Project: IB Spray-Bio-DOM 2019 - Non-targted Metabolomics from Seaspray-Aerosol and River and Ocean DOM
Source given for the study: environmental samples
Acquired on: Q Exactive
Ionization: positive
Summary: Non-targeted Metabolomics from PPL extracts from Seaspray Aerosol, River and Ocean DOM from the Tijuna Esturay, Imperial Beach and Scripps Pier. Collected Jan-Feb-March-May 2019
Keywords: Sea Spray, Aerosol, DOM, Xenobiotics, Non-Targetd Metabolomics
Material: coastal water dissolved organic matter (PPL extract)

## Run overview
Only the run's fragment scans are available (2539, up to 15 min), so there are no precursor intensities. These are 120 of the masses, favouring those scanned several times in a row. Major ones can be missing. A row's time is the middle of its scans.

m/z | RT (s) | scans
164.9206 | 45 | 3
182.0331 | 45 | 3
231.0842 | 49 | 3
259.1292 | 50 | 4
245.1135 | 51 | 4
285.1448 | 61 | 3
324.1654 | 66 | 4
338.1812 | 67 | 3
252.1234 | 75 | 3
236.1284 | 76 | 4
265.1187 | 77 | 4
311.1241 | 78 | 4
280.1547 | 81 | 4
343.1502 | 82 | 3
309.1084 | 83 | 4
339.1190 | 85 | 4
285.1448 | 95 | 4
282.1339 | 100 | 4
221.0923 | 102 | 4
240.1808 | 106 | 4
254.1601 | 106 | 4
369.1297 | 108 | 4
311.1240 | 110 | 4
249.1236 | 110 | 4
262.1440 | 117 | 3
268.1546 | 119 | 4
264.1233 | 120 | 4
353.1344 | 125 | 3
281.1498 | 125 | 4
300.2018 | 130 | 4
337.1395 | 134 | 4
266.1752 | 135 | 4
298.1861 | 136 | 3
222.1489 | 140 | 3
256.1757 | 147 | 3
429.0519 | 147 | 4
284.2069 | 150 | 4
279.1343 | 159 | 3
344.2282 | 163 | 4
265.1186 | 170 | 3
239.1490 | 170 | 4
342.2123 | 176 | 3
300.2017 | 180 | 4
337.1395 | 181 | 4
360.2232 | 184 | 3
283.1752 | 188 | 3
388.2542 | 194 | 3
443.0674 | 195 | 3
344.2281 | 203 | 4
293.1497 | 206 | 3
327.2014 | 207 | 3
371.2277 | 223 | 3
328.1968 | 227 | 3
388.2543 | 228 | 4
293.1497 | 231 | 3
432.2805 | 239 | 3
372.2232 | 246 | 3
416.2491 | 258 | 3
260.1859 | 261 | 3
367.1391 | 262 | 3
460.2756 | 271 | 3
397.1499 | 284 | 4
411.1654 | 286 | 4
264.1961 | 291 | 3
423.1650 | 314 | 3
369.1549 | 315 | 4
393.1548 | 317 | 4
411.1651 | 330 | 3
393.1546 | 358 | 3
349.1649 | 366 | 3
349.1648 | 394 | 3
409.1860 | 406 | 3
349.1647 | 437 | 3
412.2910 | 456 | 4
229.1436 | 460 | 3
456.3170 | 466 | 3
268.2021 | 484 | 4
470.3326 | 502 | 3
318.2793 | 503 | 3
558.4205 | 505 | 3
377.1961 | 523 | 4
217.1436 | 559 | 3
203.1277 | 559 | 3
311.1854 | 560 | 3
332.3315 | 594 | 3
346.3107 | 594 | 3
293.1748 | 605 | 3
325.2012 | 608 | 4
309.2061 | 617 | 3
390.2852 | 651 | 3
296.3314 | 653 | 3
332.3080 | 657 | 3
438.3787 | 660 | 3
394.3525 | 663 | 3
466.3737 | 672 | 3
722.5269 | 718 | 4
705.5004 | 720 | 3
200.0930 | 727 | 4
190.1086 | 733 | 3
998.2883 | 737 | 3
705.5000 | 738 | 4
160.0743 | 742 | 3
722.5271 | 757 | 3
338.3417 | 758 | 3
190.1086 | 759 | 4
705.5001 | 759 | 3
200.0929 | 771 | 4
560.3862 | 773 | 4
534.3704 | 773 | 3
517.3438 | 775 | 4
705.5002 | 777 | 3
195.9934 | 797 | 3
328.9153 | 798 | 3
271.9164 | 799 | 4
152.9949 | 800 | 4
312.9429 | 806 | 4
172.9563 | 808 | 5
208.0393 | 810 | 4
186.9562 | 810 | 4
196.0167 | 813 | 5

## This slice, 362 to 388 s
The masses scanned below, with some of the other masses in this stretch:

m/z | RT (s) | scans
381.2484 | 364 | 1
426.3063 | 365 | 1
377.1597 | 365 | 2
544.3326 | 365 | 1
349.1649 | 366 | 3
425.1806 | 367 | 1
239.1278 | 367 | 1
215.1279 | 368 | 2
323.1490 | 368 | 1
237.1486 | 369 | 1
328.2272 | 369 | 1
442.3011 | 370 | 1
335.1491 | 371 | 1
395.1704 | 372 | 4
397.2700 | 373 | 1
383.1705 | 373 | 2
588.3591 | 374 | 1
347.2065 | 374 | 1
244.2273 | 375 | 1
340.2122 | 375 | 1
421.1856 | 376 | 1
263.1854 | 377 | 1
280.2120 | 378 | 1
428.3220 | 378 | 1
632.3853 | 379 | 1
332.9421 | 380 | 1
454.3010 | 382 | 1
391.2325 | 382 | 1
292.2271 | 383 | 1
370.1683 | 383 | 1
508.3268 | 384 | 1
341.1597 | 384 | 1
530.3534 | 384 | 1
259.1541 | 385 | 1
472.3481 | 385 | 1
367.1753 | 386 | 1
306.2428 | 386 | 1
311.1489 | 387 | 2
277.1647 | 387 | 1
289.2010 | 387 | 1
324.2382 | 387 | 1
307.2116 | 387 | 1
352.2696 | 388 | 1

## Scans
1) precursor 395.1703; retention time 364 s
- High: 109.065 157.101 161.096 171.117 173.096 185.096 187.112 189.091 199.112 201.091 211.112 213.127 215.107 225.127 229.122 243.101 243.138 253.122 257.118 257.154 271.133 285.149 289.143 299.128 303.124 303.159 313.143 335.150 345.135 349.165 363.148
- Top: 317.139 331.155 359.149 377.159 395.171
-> C20H27O8+; most likely C20H26O8 as [M+H]+. No structure assigned.
Peak formulas, by exact mass:
- 395.171: precursor
- 377.159: C20H25O7+ (H2O lost)
- 359.149: C20H23O6+ (2 H2O lost)
- 349.165: C19H25O6+ (CH2O2 lost)
- 335.150: C18H23O6+ (C2H4O2 lost)
- 331.155: C19H23O5+ (CH2O2 + H2O lost)
- 317.139: C18H21O5+ (C2H6O3 lost)
- 313.143: C19H21O4+
- 303.159: C18H23O4+ (C2H4O4 lost)
- 303.124: C17H19O5+ (C3H8O3 lost)
- 299.128: C18H19O4+
- 289.143: C17H21O4+ (C3H6O4 lost)
- 285.149: C18H21O3+ (C2H6O5 lost)
- 271.133: C17H19O3+ (C3H8O5 lost)
- 257.154: C17H21O2+ (C3H6O6 lost)
- 257.118: C16H17O3+ (C4H10O5 lost)
- 253.122: C17H17O2+
- 243.138: C16H19O2+ (C4H8O6 lost)
- 243.101: C15H15O3+ (C5H12O5 lost)
- 229.122: C15H17O2+ (C5H10O6 lost)
- 225.127: C16H17O+ (C4H10O7 lost)
- 215.107: C14H15O2+ (C6H12O6 lost)
- 213.127: C15H17O+ (C5H10O7 lost)
- 211.112: C15H15O+ (C5H12O7 lost)
- 201.091: C13H13O2+ (C7H14O6 lost)
- 199.112: C14H15O+ (C6H12O7 lost)
- 189.091: C12H13O2+
- 187.112: C13H15O+
- 185.096: C13H13O+
- 173.096: C12H13O+
- 171.117: C13H15+
- 161.096: C11H13O+
- 157.101: C12H13+
- 109.065: C7H9O+

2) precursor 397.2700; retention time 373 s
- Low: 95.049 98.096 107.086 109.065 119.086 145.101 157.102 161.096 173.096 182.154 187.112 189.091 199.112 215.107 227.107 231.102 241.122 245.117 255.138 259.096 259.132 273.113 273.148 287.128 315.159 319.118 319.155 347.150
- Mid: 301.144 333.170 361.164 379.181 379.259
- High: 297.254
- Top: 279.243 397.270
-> C21H37N2O5+; most likely C21H36N2O5 as [M+H]+. No structure assigned.
Peak formulas, by exact mass:
- 397.270: precursor
- 379.259: C21H35N2O4+ (H2O lost)
- 297.254: C17H33N2O2+ (C4H4O3 lost)
- 279.243: C17H31N2O+ (C4H6O4 lost)
- 215.107: C14H15O2+
- 199.112: C14H15O+
- 189.091: C12H13O2+
- 187.112: C13H15O+
- 182.154: C11H20NO+
- 173.096: C12H13O+
- 161.096: C11H13O+
- 157.102: C12H13+
- 145.101: C11H13+
- 119.086: C9H11+
- 109.065: C7H9O+
- 107.086: C8H11+
- 98.096: C6H12N+
- 95.049: C6H7O+

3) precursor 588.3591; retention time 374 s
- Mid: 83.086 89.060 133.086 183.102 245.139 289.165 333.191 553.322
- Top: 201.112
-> C26H54NO13+; most likely C26H50O13 as [M+NH4]+. No structure assigned.
Peak formulas, by exact mass:
- 553.322: C26H49O12+ (H2O + NH3 lost)
- 289.165: C14H25O6+
- 245.139: C12H21O5+
- 201.112: C10H17O4+
- 183.102: C10H15O3+
- 133.086: C6H13O3+
- 89.060: C4H9O2+
- 83.086: C6H11+
Possible structures for C26H50O13 [M+NH4]+ (probability):
- O=C(CCCCCCC(=O)OCCOCCOCCOCCOCCO)OCCOCCOCCOCCO (in silico) 19%
- something else 81%

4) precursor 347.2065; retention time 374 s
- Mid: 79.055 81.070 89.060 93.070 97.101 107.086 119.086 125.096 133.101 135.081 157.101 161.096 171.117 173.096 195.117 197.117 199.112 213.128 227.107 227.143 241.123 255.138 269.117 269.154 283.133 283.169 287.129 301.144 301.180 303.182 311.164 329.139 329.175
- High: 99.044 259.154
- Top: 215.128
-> [M+H]+ of C17H30O7; a weak lead is 1,4,7,10,13-pentaoxacyclodocosane-14,22-dione, O=C1CCCCCCCC(=O)OCCOCCOCCOCCO1 or something close to it.
Peak formulas, by exact mass:
- 259.154: C13H23O5+ (C4H8O2 lost)
- 227.143: C16H19O+
- 215.128: C11H19O4+ (C6H12O3 lost)
- 213.128: C15H17O+
- 199.112: C14H15O+
- 197.117: C11H17O3+ (C6H14O4 lost)
- 173.096: C12H13O+
- 171.117: C13H15+
- 161.096: C11H13O+
- 157.101: C12H13+
- 135.081: C9H11O+
- 133.101: C10H13+
- 125.096: C8H13O+
- 119.086: C9H11+
- 107.086: C8H11+
- 99.044: C5H7O2+
- 97.101: C7H13+
- 93.070: C7H9+
- 89.060: C4H9O2+
- 81.070: C6H9+
- 79.055: C6H7+
Possible structures (probability):
- 1,4,7,10,13-pentaoxacyclodocosane-14,22-dione, O=C1CCCCCCCC(=O)OCCOCCOCCOCCO1 as [M+H]+ 21%
- bis[2-(2-hydroxyethoxy)ethyl] nonanedioate, O=C(CCCCCCCC(=O)OCCOCCO)OCCOCCO as [M+H-H2O]+ 6%
- something else 73%

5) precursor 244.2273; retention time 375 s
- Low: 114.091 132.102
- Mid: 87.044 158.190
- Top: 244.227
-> Likely 3-carboxypropyl-dimethyl-octylazanium, CCCCCCCC[N+](C)(C)CCCC(=O)O (C14H30NO2, [M]+).
Peak formulas, by exact mass:
- 244.227: precursor
- 158.190: C10H24N+ (C4H6O2 lost)
- 132.102: C6H14NO2+ (C8H16 lost)
- 114.091: C6H12NO+ (C8H18O lost)
- 87.044: C4H7O2+ (piece *CCCC(=O)O)
Possible structures for C14H30NO2 [M]+ (probability):
- 3-carboxypropyl-dimethyl-octylazanium, CCCCCCCC[N+](C)(C)CCCC(=O)O 78%
- something else 22%

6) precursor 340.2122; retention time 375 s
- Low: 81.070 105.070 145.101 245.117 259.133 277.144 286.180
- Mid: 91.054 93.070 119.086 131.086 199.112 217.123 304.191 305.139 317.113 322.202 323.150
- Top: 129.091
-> The ion is C18H30NO5+.
Peak formulas, by exact mass:
- 322.202: C18H28NO4+ (H2O lost)
- 304.191: C18H26NO3+ (2 H2O lost)
- 286.180: C18H24NO2+ (3 H2O lost)
- 277.144: C16H21O4+
- 259.133: C16H19O3+
- 245.117: C15H17O3+
- 145.101: C11H13+ (C7H17NO5 lost)
- 131.086: C10H11+
- 129.091: C7H13O2+
- 119.086: C9H11+
- 105.070: C8H9+
- 93.070: C7H9+
- 91.054: C7H7+
- 81.070: C6H9+

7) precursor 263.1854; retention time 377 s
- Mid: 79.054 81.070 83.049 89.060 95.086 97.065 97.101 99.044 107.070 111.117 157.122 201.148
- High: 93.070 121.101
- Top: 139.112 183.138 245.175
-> C13H27O5+; most likely C13H26O5 as [M+H]+. No structure assigned.
Peak formulas, by exact mass:
- 245.175: C13H25O4+ (H2O lost)
- 201.148: C11H21O3+ (C2H6O2 lost)
- 183.138: C11H19O2+
- 157.122: C9H17O2+ (C4H10O3 lost)
- 139.112: C9H15O+
- 121.101: C9H13+
- 111.117: C8H15+ (C5H12O5 lost)
- 107.070: C4H11O3+ (C9H16O2 lost)
- 99.044: C5H7O2+
- 97.101: C7H13+ (C6H14O5 lost)
- 97.065: C6H9O+
- 95.086: C7H11+
- 93.070: C7H9+
- 89.060: C4H9O2+ (C9H18O3 lost)
- 83.049: C5H7O+
- 81.070: C6H9+
- 79.054: C6H7+
Possible structures for C13H26O5 [M+H]+ (probability):
- O=C(CCCCCCCCO)OCCOCCO (in silico) 13%
- something else 87%

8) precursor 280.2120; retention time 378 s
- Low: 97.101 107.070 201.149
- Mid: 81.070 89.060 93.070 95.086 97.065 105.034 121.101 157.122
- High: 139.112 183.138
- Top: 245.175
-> Comes out with scan 7, and the two masses fit one molecule, C13H26O5, as [M+H]+ there and [M+NH4]+ here. That would make the ion C13H30NO5+.
Peak formulas, by exact mass:
- 245.175: C13H25O4+ (H2O + NH3 lost)
- 201.149: C11H21O3+
- 183.138: C11H19O2+
- 139.112: C9H15O+
- 121.101: C9H13+
- 107.070: C4H11O3+ (C9H19NO2 lost)
- 105.034: C7H5O+
- 97.101: C7H13+
- 97.065: C6H9O+
- 95.086: C7H11+
- 93.070: C7H9+
- 89.060: C4H9O2+ (C9H21NO3 lost)
- 81.070: C6H9+
Possible structures for C13H26O5 [M+NH4]+ (probability):
- O=C(CCCCCCCCO)OCCOCCO (in silico) 14%
- something else 86%

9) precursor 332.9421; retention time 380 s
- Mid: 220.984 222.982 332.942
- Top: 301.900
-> Losses from the precursor: CH5N to 301.900. Candidate ion formulas, none certain: C14H7BrClN2O+, score 0.09.

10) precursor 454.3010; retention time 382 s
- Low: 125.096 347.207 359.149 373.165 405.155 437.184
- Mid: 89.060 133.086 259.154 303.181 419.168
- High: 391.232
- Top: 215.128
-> C21H44NO9+; most likely C21H40O9 as [M+NH4]+. No structure assigned. A better scan would help confirm this.
Peak formulas, by exact mass:
- 391.232: C19H35O8+
- 215.128: C11H19O4+
- 133.086: C6H13O3+
- 125.096: C8H13O+
- 89.060: C4H9O2+

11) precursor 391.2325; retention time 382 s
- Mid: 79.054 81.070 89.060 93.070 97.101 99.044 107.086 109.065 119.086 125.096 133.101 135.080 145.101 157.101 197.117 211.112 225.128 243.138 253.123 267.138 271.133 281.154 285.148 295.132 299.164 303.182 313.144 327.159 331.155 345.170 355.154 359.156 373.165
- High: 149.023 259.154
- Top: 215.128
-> C19H35O8+; most likely C19H34O8 as [M+H]+. No structure assigned.
Peak formulas, by exact mass:
- 259.154: C13H23O5+ (C6H12O3 lost)
- 243.138: C16H19O2+
- 215.128: C11H19O4+ (C8H16O4 lost)
- 211.112: C15H15O+
- 197.117: C11H17O3+ (C8H18O5 lost)
- 157.101: C12H13+
- 149.023: C8H5O3+
- 145.101: C11H13+
- 135.080: C9H11O+
- 133.101: C10H13+
- 125.096: C8H13O+
- 119.086: C9H11+
- 109.065: C7H9O+
- 107.086: C8H11+
- 99.044: C5H7O2+
- 97.101: C7H13+
- 93.070: C7H9+
- 89.060: C4H9O2+
- 81.070: C6H9+
- 79.054: C6H7+

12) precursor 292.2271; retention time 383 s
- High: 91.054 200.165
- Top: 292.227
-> C18H30NO2+; most likely C18H30NO2 as [M]+. No structure assigned.
Peak formulas, by exact mass:
- 292.227: precursor
- 200.165: C11H22NO2+ (C7H8 lost)
- 91.054: C7H7+
Possible structures for C18H30NO2 [M]+ (probability):
- C[N+](C)(CCCCCCCCC(=O)O)Cc1ccccc1 (in silico) 13%
- something else 87%

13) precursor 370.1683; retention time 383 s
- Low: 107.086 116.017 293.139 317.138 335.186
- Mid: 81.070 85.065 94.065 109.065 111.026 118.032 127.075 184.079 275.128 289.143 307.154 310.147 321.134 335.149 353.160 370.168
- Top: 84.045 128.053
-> C18H28NO5S+; most likely C18H27NO5S as [M+H]+. No structure assigned.
Peak formulas, by exact mass:
- 370.168: precursor
- 310.147: C16H24NO3S+ (C2H4O2 lost)
- 307.154: C17H23O5+ (CH5NS lost)
- 293.139: C16H21O5+ (C2H7NS lost)
- 289.143: C17H21O4+
- 275.128: C16H19O4+
- 184.079: C9H14NOS+ (C9H14O4 lost)
- 128.053: C6H10NS+
- 127.075: C7H11O2+
- 118.032: C4H8NOS+
- 116.017: C4H6NOS+
- 111.026: C6H7S+
- 109.065: C7H9O+
- 107.086: C8H11+
- 94.065: C6H8N+
- 85.065: C5H9O+
- 84.045: C4H6NO+
- 81.070: C6H9+

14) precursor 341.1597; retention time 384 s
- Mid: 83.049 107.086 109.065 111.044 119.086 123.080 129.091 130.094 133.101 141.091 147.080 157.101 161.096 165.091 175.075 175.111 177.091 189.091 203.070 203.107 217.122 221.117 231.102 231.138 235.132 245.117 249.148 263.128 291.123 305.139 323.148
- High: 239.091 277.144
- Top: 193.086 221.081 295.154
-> C17H25O7+; most likely C17H24O7 as [M+H]+. No structure assigned.
Peak formulas, by exact mass:
- 323.148: C17H23O6+ (H2O lost)
- 305.139: C17H21O5+ (2 H2O lost)
- 295.154: C16H23O5+ (CH2O2 lost)
- 291.123: C16H19O5+
- 277.144: C16H21O4+ (CH2O2 + H2O lost)
- 263.128: C15H19O4+ (C2H6O3 lost)
- 249.148: C15H21O3+ (C2H4O4 lost)
- 245.117: C15H17O3+
- 239.091: C12H15O5+ (C5H10O2 lost)
- 235.132: C14H19O3+ (C3H6O4 lost)
- 231.138: C15H19O2+ (C2H6O5 lost)
- 231.102: C14H15O3+
- 221.117: C13H17O3+ (C4H8O4 lost)
- 221.081: C12H13O4+ (C5H12O3 lost)
- 217.122: C14H17O2+ (C3H8O5 lost)
- 203.107: C13H15O2+ (C4H10O5 lost)
- 193.086: C11H13O3+ (C6H12O4 lost)
- 189.091: C12H13O2+ (C5H12O5 lost)
- 177.091: C11H13O2+ (C6H12O5 lost)
- 175.111: C12H15O+ (C5H10O6 lost)
- 175.075: C11H11O2+ (C6H14O5 lost)
- 165.091: C10H13O2+ (C7H12O5 lost)
- 161.096: C11H13O+ (C6H12O6 lost)
- 157.101: C12H13+ (C5H12O7 lost)
- 147.080: C10H11O+ (C7H14O6 lost)
- 141.091: C8H13O2+
- 133.101: C10H13+
- 129.091: C7H13O2+
- 123.080: C8H11O+
- 119.086: C9H11+
- 111.044: C6H7O2+
- 109.065: C7H9O+
- 107.086: C8H11+
- 83.049: C5H7O+

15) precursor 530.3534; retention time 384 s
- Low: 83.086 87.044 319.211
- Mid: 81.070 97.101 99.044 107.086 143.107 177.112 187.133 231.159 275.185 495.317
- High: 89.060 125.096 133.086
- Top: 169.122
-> C24H52NO11+; most likely C24H48O11 as [M+NH4]+. No structure assigned.
Peak formulas, by exact mass:
- 495.317: C24H47O10+ (H2O + NH3 lost)
- 275.185: C14H27O5+
- 231.159: C12H23O4+
- 187.133: C10H19O3+
- 177.112: C8H17O4+
- 169.122: C10H17O2+
- 143.107: C8H15O2+
- 133.086: C6H13O3+
- 125.096: C8H13O+
- 107.086: C8H11+
- 99.044: C5H7O2+
- 97.101: C7H13+
- 89.060: C4H9O2+
- 87.044: C4H7O2+
- 83.086: C6H11+
- 81.070: C6H9+

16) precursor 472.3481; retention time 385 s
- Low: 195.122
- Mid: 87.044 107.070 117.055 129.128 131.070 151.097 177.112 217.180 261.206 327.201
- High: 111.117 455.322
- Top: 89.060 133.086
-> Tentatively CCCCCCOCCOCCOCCOCCOCCOCCOCCOCCO (C22H46O9, [M+NH4]+). Class: Organooxygen compounds.
Peak formulas, by exact mass:
- 455.322: C22H47O9+ (NH3 lost)
- 327.201: C14H31O8+ (C8H19NO lost)
- 217.180: C12H25O3+
- 195.122: C8H19O5+
- 177.112: C8H17O4+
- 151.097: C6H15O4+
- 133.086: C6H13O3+
- 131.070: C6H11O3+
- 129.128: C8H17O+
- 117.055: C5H9O3+
- 111.117: C8H15+
- 107.070: C4H11O3+
- 89.060: C4H9O2+
- 87.044: C4H7O2+
Possible structures for C22H46O9 [M+NH4]+ (probability):
- CCCCCCOCCOCCOCCOCCOCCOCCOCCOCCO 52%
- CCC(C)CCOCCOCCOCCOCCOCCOCCOCCOCCO 8%
- something else 40%

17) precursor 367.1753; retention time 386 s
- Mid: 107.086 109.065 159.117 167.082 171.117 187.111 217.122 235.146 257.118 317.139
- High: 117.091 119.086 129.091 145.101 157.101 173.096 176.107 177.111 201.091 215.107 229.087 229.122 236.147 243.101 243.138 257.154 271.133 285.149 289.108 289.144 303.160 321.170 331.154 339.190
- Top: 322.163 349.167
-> Losses from the precursor: 2 H2O to 331.154, CH2O2 to 321.170, CH2O2 + H2O to 303.160, C6H12O6 to 187.111. By mass alone: 171.117 C13H15+, 167.082 C8H11N2O2+, 159.117 C12H15+, 157.101 C12H13+, 145.101 C11H13+, 129.091 C7H13O2+, 119.086 C9H11+, 117.091 C6H13O2+, 109.065 C7H9O+, 107.086 C8H11+.

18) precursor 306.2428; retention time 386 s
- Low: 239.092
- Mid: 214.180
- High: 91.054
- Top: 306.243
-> C19H32NO2+; most likely C19H32NO2 as [M]+. No structure assigned.
Peak formulas, by exact mass:
- 306.243: precursor
- 214.180: C12H24NO2+ (C7H8 lost)
- 91.054: C7H7+
Possible structures (probability):
- C[N+](C)(CCCCCCCCCC(=O)O)Cc1ccccc1 as [M]+ (in silico) 16%
- O=C(O)CCCCCCCCCCCNCc1ccccc1 as [M+H]+ (in silico) 3%
- something else 81%

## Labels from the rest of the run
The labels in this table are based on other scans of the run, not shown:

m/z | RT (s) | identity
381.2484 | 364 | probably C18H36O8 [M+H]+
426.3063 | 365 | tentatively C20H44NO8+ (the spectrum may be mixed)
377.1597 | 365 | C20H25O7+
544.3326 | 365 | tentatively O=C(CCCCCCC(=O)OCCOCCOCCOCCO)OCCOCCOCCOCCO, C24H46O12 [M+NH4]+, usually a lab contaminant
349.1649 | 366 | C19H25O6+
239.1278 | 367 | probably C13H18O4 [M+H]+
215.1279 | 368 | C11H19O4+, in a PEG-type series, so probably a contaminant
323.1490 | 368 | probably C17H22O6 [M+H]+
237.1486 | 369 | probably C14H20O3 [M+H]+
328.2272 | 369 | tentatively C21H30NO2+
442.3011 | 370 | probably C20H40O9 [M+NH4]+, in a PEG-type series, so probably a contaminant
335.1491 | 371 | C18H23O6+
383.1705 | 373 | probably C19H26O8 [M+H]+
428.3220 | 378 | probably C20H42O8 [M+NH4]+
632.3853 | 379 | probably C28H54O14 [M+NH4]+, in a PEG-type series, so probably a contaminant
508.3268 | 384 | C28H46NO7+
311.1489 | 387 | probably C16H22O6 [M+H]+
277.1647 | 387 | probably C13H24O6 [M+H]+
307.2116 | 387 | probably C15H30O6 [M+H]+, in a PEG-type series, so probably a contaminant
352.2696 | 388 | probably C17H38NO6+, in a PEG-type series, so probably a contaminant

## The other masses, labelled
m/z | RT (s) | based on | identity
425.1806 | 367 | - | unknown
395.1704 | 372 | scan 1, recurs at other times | probably C20H26O8 [M+H]+ (perhaps background, or a peak's tail)
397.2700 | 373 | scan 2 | probably C21H36N2O5 [M+H]+
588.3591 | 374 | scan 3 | probably C26H50O13 [M+NH4]+, in a PEG-type series, so probably a contaminant
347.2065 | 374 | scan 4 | tentatively 1,4,7,10,13-pentaoxacyclodocosane-14,22-dione or an isomer, C17H30O7 [M+H]+, usually a lab contaminant
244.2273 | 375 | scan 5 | likely 3-carboxypropyl-dimethyl-octylazanium, C14H30NO2 [M]+, usually a lab contaminant
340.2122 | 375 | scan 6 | C18H30NO5+
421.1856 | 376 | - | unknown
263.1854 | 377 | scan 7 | probably C13H26O5 [M+H]+, in a PEG-type series, so probably a contaminant
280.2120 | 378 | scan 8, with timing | probably [M+NH4]+ of the molecule that gives 263.1854 (C13H26O5), in a PEG-type series, so probably a contaminant
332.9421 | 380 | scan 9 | unknown
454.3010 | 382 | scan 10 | probably C21H40O9 [M+NH4]+
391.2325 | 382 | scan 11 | probably C19H34O8 [M+H]+, in a PEG-type series, so probably a contaminant
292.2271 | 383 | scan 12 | probably C18H30NO2 [M]+
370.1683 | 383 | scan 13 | probably C18H27NO5S [M+H]+
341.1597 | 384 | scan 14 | probably C17H24O7 [M+H]+
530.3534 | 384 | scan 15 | probably C24H48O11 [M+NH4]+, in a PEG-type series, so probably a contaminant
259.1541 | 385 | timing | probably [M+H-H2O]+ of the molecule that gives 277.1647 (C13H24O6)
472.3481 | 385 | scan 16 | tentatively CCCCCCOCCOCCOCCOCCOCCOCCOCCOCCO, C22H46O9 [M+NH4]+, usually a lab contaminant
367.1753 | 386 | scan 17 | unknown
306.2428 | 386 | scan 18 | probably C19H32NO2 [M]+
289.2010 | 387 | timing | probably [M+H-H2O]+ of the molecule that gives 307.2116 (C15H30O6), in a PEG-type series, so probably a contaminant
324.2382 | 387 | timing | probably [M+NH4]+ of the molecule that gives 307.2116 (C15H30O6), in a PEG-type series, so probably a contaminant

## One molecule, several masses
- At 377 s, 2 masses probably come from one molecule, C13H26O5, in a PEG-type series, so probably a contaminant: 263.1854 [M+H]+ and 280.2120 [M+NH4]+.
- At 387 s, 2 masses probably come from one molecule, C13H24O6: 277.1647 [M+H]+ and 259.1541 [M+H-H2O]+.
- At 387 s, 3 masses probably come from one molecule, C15H30O6, in a PEG-type series, so probably a contaminant: 307.2116 [M+H]+, 324.2382 [M+NH4]+ and 289.2010 [M+H-H2O]+.